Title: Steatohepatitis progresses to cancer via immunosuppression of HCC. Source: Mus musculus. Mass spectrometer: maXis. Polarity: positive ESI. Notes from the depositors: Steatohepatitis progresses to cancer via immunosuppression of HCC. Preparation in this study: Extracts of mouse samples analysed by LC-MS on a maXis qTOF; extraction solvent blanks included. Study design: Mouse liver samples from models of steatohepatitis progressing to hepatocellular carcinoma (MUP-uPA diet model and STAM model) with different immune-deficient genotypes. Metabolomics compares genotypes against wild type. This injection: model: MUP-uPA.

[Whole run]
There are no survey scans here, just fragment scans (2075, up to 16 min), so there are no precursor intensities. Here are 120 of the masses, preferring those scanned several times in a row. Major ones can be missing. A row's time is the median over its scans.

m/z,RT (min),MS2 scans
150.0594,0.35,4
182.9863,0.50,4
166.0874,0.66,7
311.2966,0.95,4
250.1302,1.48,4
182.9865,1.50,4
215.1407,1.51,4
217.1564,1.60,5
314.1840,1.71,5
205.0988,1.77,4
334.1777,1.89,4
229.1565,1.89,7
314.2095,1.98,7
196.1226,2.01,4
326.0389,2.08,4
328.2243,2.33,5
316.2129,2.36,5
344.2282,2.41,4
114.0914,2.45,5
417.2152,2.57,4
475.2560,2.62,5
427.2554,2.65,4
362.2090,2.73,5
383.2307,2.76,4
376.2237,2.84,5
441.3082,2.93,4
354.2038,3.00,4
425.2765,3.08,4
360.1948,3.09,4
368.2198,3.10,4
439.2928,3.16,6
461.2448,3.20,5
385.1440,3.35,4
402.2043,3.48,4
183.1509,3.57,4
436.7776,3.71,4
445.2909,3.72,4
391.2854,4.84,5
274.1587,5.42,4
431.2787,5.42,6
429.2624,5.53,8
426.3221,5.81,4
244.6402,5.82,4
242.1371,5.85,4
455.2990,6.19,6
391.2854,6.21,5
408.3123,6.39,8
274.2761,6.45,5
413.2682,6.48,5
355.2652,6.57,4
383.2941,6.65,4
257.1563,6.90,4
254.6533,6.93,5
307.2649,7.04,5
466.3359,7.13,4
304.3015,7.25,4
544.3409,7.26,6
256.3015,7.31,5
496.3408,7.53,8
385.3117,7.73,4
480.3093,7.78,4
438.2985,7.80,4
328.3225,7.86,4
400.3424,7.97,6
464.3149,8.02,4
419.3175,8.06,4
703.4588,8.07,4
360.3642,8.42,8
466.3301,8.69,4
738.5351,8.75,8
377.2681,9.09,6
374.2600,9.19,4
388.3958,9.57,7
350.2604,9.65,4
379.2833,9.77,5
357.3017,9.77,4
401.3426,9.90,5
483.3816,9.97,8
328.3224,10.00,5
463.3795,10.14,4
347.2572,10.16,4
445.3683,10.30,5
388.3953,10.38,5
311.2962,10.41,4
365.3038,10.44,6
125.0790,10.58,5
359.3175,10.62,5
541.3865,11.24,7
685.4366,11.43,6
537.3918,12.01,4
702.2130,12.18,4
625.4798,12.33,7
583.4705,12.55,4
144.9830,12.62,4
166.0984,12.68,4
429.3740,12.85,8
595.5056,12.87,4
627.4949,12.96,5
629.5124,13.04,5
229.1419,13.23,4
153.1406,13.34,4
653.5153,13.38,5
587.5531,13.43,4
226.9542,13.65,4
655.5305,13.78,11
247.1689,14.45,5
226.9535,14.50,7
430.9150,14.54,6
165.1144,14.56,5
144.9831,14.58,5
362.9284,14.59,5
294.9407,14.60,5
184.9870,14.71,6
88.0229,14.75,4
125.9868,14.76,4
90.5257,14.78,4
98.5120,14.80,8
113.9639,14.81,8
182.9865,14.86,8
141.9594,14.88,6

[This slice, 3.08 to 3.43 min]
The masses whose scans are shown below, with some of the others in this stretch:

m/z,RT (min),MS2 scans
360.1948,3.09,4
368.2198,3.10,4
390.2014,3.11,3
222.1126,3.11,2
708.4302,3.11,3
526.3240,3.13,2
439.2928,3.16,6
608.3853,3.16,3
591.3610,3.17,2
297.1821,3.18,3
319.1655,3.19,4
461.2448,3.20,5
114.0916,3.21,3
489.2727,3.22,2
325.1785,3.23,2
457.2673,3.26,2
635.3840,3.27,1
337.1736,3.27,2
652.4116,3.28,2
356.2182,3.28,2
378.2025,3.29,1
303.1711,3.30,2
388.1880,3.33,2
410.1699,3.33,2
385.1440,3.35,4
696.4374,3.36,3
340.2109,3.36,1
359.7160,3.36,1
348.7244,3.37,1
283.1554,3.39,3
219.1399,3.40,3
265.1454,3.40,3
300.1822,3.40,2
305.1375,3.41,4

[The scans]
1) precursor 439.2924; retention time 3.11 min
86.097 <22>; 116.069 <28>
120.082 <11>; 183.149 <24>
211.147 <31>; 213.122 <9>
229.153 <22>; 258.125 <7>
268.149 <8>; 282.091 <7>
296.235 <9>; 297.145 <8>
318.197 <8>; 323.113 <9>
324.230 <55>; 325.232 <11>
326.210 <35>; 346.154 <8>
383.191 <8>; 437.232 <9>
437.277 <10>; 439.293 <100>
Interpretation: Likely formula C22H38N4O5 ([M+H]+, ion C22H39N4O5+). A better scan would help confirm this. (p = 0.89).
Ranked candidates for C22H38N4O5 [M+H]+:
  CCC(C)C(N)C(=O)N1CCCC1C(=O)NC(CC(C)C)C(=O)N1CCCC1C(=O)O (in silico), p=0.06
  CC(C)CC(N)C(=O)N1CCCC1C(=O)NC(CC(C)C)C(=O)N1CCCC1C(=O)O (in silico), p=0.05
  CCC(C)C(NC(=O)C1CCCN1C(=O)C(N)CC(C)C)C(=O)N1CCCC1C(=O)O (in silico), p=0.03
  other, p=0.86
Peak formulas, by exact mass:
  439.293 precursor
  297.145 C14H21N2O5+
  229.153 C11H21N2O3+
  213.122 C10H17N2O3+
  211.147 C16H19+
  183.149 C10H19N2O+
  120.082 C8H10N+
  86.097 C5H12N+

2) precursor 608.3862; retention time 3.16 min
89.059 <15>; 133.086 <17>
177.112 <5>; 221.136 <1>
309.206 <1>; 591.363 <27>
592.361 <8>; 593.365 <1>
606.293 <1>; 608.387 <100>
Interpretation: Likely HO-PEG13-OH, OCCOCCOCCOCCOCCOCCOCCOCCOCCOCCOCCOCCOCCO (C26H54O14, [M+NH4]+). (p = 0.82). Class: Organooxygen compounds.
Ranked candidates for C26H54O14 [M+NH4]+:
  HO-PEG13-OH, OCCOCCOCCOCCOCCOCCOCCOCCOCCOCCOCCOCCOCCO, p=0.82
  other, p=0.18
Peak formulas, by exact mass:
  608.387 precursor
  591.363 C26H55O14+ (loss of NH3)
  309.206 C18H29O4+
  221.136 C10H21O5+ from *CCOCCOCCOCCOCCO
  177.112 C8H17O4+ from *CCOCCOCCOCCO
  133.086 C6H13O3+ from *CCOCCOCCO
  89.059 C4H9O2+ from *CCOCCO

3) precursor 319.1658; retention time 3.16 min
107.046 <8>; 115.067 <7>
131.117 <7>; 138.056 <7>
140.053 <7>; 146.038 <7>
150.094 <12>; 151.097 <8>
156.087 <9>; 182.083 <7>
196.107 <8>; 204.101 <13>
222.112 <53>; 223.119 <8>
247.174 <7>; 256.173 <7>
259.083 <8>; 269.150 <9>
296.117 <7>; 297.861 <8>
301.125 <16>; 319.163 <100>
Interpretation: Best ion formula, uncertain: C17H23N2O4+. A better scan would help confirm this. (p = 0.79).
Ranked candidates for C17H22N2O4 [M+H]+:
  CCc1c(Cc2[nH]c(C(=O)O)c(C)c2CC)[nH]c(C(=O)O)c1C, p=0.18
  other, p=0.82
Peak formulas, by exact mass:
  319.163 precursor
  269.150 C13H21N2O4+ (loss of C4H2)
  222.112 C12H16NO3+ (loss of C5H7NO)
  204.101 C12H14NO2+
  151.097 C6H15O4+
  138.056 C7H8NO2+
  131.117 C6H15N2O+
  107.046 C2H7N2O3+

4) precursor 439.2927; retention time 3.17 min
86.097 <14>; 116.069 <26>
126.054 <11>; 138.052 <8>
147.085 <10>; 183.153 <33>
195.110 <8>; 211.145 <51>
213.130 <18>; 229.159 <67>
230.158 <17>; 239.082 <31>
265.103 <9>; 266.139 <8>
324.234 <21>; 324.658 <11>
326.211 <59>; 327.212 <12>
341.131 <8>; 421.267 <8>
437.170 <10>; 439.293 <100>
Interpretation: Likely formula C22H38N4O5 ([M+H]+, ion C22H39N4O5+). (p = 0.89). Class: Polypeptides. A better scan would help confirm this.
Peak formulas, by exact mass:
  439.293 precursor
  326.211 C21H28NO2+
  266.139 C14H20NO4+
  239.082 C14H11N2O2+
  229.159 C16H21O+
  211.145 C11H19N2O2+
  86.097 C5H12N+

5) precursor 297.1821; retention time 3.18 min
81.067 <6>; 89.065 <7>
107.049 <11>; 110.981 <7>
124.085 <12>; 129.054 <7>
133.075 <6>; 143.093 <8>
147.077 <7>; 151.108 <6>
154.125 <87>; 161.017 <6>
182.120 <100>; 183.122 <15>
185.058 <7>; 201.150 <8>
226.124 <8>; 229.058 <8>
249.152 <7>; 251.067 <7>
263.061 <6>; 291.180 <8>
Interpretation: The ion is C15H25N2O4+. A better scan would help confirm this. Some main peaks are unassigned, so the spectrum may be mixed.

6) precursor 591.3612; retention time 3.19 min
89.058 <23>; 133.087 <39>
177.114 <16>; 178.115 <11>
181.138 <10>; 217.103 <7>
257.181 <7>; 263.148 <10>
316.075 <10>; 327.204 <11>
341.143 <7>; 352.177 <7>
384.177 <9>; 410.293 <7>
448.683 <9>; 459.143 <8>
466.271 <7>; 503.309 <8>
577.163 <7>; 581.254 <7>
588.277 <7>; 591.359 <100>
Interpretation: Elutes with scan 2, and together they fit one molecule, C26H54O14, as [M+NH4]+ there and [M+H]+ here. So this ion is probably C26H55O14+.

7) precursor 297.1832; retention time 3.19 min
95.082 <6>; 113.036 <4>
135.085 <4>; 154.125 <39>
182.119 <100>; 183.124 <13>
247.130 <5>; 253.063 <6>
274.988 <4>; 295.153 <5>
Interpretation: Likely formula C15H24N2O4 ([M+H]+, ion C15H25N2O4+). A better scan would help confirm this. (p = 0.78).
Peak formulas, by exact mass:
  182.119 C10H16NO2+

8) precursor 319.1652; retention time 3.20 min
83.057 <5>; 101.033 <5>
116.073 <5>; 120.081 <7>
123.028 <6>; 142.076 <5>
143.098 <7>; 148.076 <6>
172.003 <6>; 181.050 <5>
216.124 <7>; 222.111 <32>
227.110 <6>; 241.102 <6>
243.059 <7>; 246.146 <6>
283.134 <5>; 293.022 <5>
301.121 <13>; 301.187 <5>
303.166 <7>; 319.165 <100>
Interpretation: Elutes with scan 7, and together they fit one molecule, C15H24N2O4, as [M+H]+ there and [M+Na]+ here. From this scan alone: Best ion formula, uncertain: C17H23N2O4+. A better scan would help confirm this.

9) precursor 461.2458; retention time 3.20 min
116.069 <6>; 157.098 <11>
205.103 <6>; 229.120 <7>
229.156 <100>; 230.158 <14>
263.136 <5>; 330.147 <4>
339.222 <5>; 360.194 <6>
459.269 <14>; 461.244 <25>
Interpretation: Likely formula C20H36N4O6S ([M+H]+, ion C20H37N4O6S+). A better scan would help confirm this. (p = 0.90).
Ranked candidates for C20H36N4O6S [M+H]+:
  CCC(C)C(NC(=O)C1CCCN1C(=O)C(CCSC)NC(=O)C(N)C(C)O)C(=O)O (in silico), p=0.11
  CSCCC(NC(=O)C(N)C(C)O)C(=O)N1CCCC1C(=O)NC(CC(C)C)C(=O)O (in silico), p=0.05
  other, p=0.84
Peak formulas, by exact mass:
  461.244 precursor
  330.147 C14H24N3O4S+
  229.156 C11H21N2O3+
  205.103 C13H17S+
  157.098 C7H13N2O2+

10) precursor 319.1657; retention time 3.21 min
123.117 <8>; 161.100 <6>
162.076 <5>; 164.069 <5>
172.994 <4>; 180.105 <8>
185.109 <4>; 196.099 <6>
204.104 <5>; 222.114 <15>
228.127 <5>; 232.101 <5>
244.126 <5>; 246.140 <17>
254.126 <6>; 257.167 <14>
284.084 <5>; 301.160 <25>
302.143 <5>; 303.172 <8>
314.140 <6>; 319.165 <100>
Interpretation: Appears at about the same time as scan 7, and the two masses fit one molecule, C15H24N2O4, as [M+H]+ there and [M+Na]+ here. From this scan alone: Best ion formula, uncertain: C17H23N2O4+. A better scan would help confirm this.

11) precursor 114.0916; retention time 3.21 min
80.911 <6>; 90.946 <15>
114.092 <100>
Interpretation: The ion is C6H12NO+. A better scan would help confirm this.

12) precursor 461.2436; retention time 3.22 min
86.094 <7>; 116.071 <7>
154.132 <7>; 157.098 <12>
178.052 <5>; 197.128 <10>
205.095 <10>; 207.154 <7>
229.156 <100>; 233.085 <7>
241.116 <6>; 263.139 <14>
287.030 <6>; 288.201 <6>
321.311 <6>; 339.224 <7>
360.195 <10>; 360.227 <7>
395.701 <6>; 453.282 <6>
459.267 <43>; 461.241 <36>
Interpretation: Likely formula C20H36N4O6S ([M+H]+, ion C20H37N4O6S+). A better scan would help confirm this. (p = 0.87).
Peak formulas, by exact mass:
  461.241 precursor
  360.227 C20H30N3O3+
  288.201 C15H30NO2S+
  263.139 C14H19N2O3+
  229.156 C11H21N2O3+
  207.154 C9H23N2OS+
  205.095 C11H13N2O2+
  197.128 C10H17N2O2+
  157.098 C7H13N2O2+
  116.071 C5H10NO2+

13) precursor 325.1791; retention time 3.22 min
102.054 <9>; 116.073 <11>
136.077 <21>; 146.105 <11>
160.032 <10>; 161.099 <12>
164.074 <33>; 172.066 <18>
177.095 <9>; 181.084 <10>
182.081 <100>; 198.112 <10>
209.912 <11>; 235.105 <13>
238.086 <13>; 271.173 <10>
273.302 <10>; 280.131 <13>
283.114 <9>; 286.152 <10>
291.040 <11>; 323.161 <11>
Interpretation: Best ion formula, uncertain: C16H25N2O5+. A better scan would help confirm this. (p = 0.51).
Peak formulas, by exact mass:
  235.105 C12H15N2O3+ (loss of C4H10O2)
  198.112 C10H16NO3+
  182.081 C9H12NO3+
  181.084 C10H13O3+
  136.077 C8H10NO+
  102.054 C4H8NO2+

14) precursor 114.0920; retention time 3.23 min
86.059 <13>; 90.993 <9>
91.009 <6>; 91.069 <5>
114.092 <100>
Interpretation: Best ion formula, uncertain: C6H12NO+.

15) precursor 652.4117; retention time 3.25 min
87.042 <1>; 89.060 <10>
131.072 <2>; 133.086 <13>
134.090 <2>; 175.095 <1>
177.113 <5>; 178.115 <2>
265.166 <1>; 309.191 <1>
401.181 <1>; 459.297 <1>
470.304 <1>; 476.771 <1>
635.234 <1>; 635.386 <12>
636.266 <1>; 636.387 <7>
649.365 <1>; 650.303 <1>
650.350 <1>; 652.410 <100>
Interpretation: Likely HO-PEG14-OH, OCCOCCOCCOCCOCCOCCOCCOCCOCCOCCOCCOCCOCCOCCO (C28H58O15, [M+NH4]+). (p = 0.73).
Ranked candidates for C28H58O15 [M+NH4]+:
  HO-PEG14-OH, OCCOCCOCCOCCOCCOCCOCCOCCOCCOCCOCCOCCOCCOCCO, p=0.73
  other, p=0.27
Peak formulas, by exact mass:
  652.410 precursor
  635.386 C28H59O15+ (loss of NH3)
  309.191 C14H29O7+ from *CCOCCOCCOCCOCCOCCOCCO
  265.166 C12H25O6+ from *CCOCCOCCOCCOCCOCCO
  177.113 C8H17O4+ from *CCOCCOCCOCCO
  175.095 C8H15O4+
  133.086 C6H13O3+ from *CCOCCOCCO
  131.072 C6H11O3+
  89.060 C4H9O2+ from *CCOCCO
  87.042 C4H7O2+

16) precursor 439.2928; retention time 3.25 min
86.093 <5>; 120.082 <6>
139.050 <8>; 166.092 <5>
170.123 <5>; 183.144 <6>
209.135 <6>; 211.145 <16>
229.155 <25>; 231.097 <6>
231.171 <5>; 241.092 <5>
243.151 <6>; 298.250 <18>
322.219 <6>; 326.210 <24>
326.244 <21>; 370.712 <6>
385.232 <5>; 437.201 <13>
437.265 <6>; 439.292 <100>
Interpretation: Likely formula C22H38N4O5 ([M+H]+, ion C22H39N4O5+). A better scan would help confirm this. (p = 0.91).
Ranked candidates for C22H38N4O5 [M+H]+:
  CCC(C)C(N)C(=O)N1CCCC1C(=O)NC(CC(C)C)C(=O)N1CCCC1C(=O)O (in silico), p=0.06
  CC(C)CC(N)C(=O)N1CCCC1C(=O)NC(CC(C)C)C(=O)N1CCCC1C(=O)O (in silico), p=0.06
  CCC(C)C(NC(=O)C1CCCN1C(=O)C(N)CC(C)C)C(=O)N1CCCC1C(=O)O (in silico), p=0.04
  other, p=0.84
Peak formulas, by exact mass:
  439.292 precursor
  326.244 C17H32N3O3+
  241.092 C9H13N4O4+
  231.171 C11H23N2O3+
  231.097 C9H15N2O5+
  229.155 C11H21N2O3+
  211.145 C11H19N2O2+
  139.050 C6H7N2O2+
  120.082 C8H10N+

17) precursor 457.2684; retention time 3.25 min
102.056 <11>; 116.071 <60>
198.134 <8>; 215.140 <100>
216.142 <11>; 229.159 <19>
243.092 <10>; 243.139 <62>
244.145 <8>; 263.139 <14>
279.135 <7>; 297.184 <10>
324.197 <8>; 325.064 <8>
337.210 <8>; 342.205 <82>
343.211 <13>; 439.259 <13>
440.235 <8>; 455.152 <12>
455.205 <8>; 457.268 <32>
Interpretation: Best ion formula, uncertain: C21H37N4O7+. A better scan would help confirm this. (p = 0.71).
Peak formulas, by exact mass:
  457.268 precursor
  440.235 C21H34N3O7+ (loss of NH3)
  439.259 C21H35N4O6+ (loss of H2O)
  263.139 C14H19N2O3+
  243.139 C16H19O2+
  229.159 C16H21O+
  215.140 C10H19N2O3+
  116.071 C5H10NO2+
  102.056 C4H8NO2+

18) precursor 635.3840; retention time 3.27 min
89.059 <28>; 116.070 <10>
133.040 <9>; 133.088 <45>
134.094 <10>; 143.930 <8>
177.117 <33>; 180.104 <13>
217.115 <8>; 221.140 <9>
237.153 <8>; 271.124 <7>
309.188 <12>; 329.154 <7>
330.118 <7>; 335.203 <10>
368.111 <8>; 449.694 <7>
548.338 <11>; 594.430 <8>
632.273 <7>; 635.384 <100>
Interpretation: Comes out with scan 15, and together they fit one molecule, C28H58O15, as [M+NH4]+ there and [M+H]+ here. The ion is then C28H59O15+.

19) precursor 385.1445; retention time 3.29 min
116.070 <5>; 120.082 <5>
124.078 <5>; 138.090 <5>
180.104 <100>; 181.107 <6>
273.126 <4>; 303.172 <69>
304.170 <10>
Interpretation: Best ion formula, uncertain: C17H25N2O6S+. A better scan would help confirm this. (p = 0.65).
Peak formulas, by exact mass:
  303.172 C17H23N2O3+ (loss of H2O3S)
  180.104 C7H18NO2S+
  138.090 C8H12NO+
  120.082 C8H10N+
  116.070 C5H10NO2+

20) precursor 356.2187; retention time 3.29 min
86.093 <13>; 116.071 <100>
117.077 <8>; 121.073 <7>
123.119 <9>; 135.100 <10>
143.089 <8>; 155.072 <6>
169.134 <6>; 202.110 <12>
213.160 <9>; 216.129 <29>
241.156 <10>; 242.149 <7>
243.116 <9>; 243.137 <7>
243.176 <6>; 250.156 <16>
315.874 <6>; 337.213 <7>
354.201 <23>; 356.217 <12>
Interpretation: Best ion formula, uncertain: C17H30N3O5+. A better scan would help confirm this. (p = 0.79).
Peak formulas, by exact mass:
  356.217 precursor
  250.156 C13H20N3O2+
  243.137 C16H19O2+
  242.149 C11H20N3O3+
  241.156 C12H21N2O3+
  213.160 C11H21N2O2+
  169.134 C9H17N2O+
  116.071 C5H10NO2+

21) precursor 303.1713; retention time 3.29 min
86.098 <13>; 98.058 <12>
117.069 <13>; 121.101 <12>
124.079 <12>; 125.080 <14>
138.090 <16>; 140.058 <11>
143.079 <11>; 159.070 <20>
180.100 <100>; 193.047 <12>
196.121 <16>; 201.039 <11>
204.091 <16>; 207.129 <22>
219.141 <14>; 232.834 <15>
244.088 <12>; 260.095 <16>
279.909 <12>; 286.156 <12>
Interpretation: Likely formula C17H22N2O3 ([M+H]+, ion C17H23N2O3+). A better scan would help confirm this. (p = 0.75).
Peak formulas, by exact mass:
  180.100 C10H14NO2+
  138.090 C8H12NO+
  121.101 C9H13+
  117.069 C9H9+
  98.058 C5H8NO+
  86.098 C5H12N+

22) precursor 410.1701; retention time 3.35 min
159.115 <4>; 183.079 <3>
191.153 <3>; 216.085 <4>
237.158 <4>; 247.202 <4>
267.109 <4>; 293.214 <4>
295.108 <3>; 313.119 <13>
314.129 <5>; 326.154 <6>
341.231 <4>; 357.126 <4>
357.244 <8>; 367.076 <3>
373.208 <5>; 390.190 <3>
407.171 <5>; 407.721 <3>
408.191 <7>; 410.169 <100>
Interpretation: Likely formula C20H25N3O5 ([M+Na]+, ion C20H25N3NaO5+). (p = 0.90). Class: Carboxylic acids and derivatives. Another ion of the same compound would help confirm this.
Peak formulas, by exact mass:
  410.169 precursor
  313.119 C17H17N2O4+ (loss of C3H8NNaO)
  267.109 C14H16N2NaO2+

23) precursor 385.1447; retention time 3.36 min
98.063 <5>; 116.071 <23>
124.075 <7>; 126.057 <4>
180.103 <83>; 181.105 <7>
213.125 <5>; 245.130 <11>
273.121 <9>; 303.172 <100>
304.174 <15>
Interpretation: Best ion formula, uncertain: C17H25N2O6S+. A better scan would help confirm this. (p = 0.72).
Peak formulas, by exact mass:
  303.172 C17H23N2O3+ (loss of H2O3S)
  273.121 C15H17N2O3+
  213.125 C10H17N2O3+
  180.103 C10H14NO2+
  124.075 C7H10NO+
  116.071 C5H10NO2+

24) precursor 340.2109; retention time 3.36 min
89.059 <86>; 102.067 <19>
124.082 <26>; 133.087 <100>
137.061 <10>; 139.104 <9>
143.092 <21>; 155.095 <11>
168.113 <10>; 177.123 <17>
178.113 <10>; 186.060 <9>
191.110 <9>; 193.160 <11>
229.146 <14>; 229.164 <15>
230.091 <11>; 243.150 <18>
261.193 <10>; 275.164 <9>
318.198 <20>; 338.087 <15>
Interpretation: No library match. No formula scored well. Small ions: 89.059 C4H9O2+. Commonly read as 89.059 (polyethylene glycol unit), though other structures fit.

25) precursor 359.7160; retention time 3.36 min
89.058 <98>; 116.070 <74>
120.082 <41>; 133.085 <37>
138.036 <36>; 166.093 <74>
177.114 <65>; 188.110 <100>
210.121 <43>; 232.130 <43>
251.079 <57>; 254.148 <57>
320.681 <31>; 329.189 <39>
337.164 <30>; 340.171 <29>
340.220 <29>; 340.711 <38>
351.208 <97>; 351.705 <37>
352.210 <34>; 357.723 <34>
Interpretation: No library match. No formula scored well. Small ions: 116.070 C5H10NO2+, 89.058 C4H9O2+. Commonly read as 89.058 (polyethylene glycol unit), though other structures fit.

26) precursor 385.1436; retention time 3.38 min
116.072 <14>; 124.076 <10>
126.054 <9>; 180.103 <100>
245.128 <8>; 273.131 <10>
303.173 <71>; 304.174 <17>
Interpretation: Best ion formula, uncertain: C17H25N2O6S+. A better scan would help confirm this. (p = 0.73).
Peak formulas, by exact mass:
  303.173 C17H23N2O3+ (loss of H2O3S)
  273.131 C13H21O6+
  245.128 C14H17N2O2+
  126.054 C6H8NO2+
  124.076 C7H10NO+
  116.072 C5H10NO2+

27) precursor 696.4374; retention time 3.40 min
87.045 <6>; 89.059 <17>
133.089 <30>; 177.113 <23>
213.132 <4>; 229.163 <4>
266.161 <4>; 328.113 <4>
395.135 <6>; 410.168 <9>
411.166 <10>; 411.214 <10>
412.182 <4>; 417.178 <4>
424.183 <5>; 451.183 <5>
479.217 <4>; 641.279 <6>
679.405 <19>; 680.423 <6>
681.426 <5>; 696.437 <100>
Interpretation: Best ion formula, uncertain: C30H66NO16+.

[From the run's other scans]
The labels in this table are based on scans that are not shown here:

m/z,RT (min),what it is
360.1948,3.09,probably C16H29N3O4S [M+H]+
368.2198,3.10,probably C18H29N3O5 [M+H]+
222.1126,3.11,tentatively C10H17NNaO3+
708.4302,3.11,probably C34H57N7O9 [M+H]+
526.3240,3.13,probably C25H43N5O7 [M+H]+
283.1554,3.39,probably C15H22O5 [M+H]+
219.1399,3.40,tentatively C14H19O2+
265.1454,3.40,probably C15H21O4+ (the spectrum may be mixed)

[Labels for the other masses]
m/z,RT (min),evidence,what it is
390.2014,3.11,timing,probably [M+Na]+ of the molecule that gives 368.2198 (C18H29N3O5)
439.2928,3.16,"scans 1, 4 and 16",probably C22H38N4O5 [M+H]+
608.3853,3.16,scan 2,"likely HO-PEG13-OH, C26H54O14 [M+NH4]+, usually a lab contaminant"
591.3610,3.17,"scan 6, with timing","probably [M+H]+ of the molecule that gives 608.3853 (likely HO-PEG13-OH), usually a lab contaminant"
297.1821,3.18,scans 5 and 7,probably C15H24N2O4 [M+H]+
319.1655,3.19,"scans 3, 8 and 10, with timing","tentatively C17H23N2O4+, though it may just be [M+Na]+ of the molecule that gives 297.1821 (C15H24N2O4)"
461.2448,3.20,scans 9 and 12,probably C20H36N4O6S [M+H]+
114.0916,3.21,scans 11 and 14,probably C6H12NO+
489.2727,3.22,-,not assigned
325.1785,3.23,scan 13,tentatively C16H25N2O5+
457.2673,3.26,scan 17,tentatively C21H37N4O7+
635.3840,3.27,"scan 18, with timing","probably [M+H]+ of the molecule that gives 652.4116 (likely HO-PEG14-OH), usually a lab contaminant"
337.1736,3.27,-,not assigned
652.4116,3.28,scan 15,"likely HO-PEG14-OH, C28H58O15 [M+NH4]+, usually a lab contaminant"
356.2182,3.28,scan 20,tentatively C17H30N3O5+
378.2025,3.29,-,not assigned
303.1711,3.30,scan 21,probably C17H22N2O3 [M+H]+
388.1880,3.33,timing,probably [M+H]+ of the molecule that gives 410.1699 (C20H25N3O5)
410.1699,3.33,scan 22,probably C20H25N3O5 [M+Na]+
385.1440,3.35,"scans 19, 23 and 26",tentatively C17H25N2O6S+
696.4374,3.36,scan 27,"tentatively C30H66NO16+, in a PEG-type series, so probably a contaminant"
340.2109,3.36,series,"probably a PEG-type polymer or detergent, in a series with steps of C2H4O"
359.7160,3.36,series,"probably a PEG-type polymer or detergent, in a series with steps of C2H4O"
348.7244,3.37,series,"probably a PEG-type polymer or detergent, in a series with steps of C2H4O"
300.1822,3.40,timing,probably [M+NH4]+ of the molecule that gives 283.1554 (C15H22O5)
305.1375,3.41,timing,probably [M+Na]+ of the molecule that gives 283.1554 (C15H22O5)

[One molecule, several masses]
- At 3.10 min, 2 masses probably come from one molecule, C18H29N3O5: 368.2198 [M+H]+ and 390.2014 [M+Na]+.
- At 3.16 min, 2 masses probably come from one molecule, likely HO-PEG13-OH (C26H54O14), usually a lab contaminant: 608.3853 [M+NH4]+ and 591.3610 [M+H]+.
- At 3.28 min, 2 masses probably come from one molecule, likely HO-PEG14-OH (C28H58O15), usually a lab contaminant: 652.4116 [M+NH4]+ and 635.3840 [M+H]+.
- At 3.33 min, 2 masses probably come from one molecule, C20H25N3O5: 410.1699 [M+Na]+ and 388.1880 [M+H]+.
- At 3.39 min, 3 masses probably come from one molecule, C15H22O5: 283.1554 [M+H]+, 305.1375 [M+Na]+ and 300.1822 [M+NH4]+.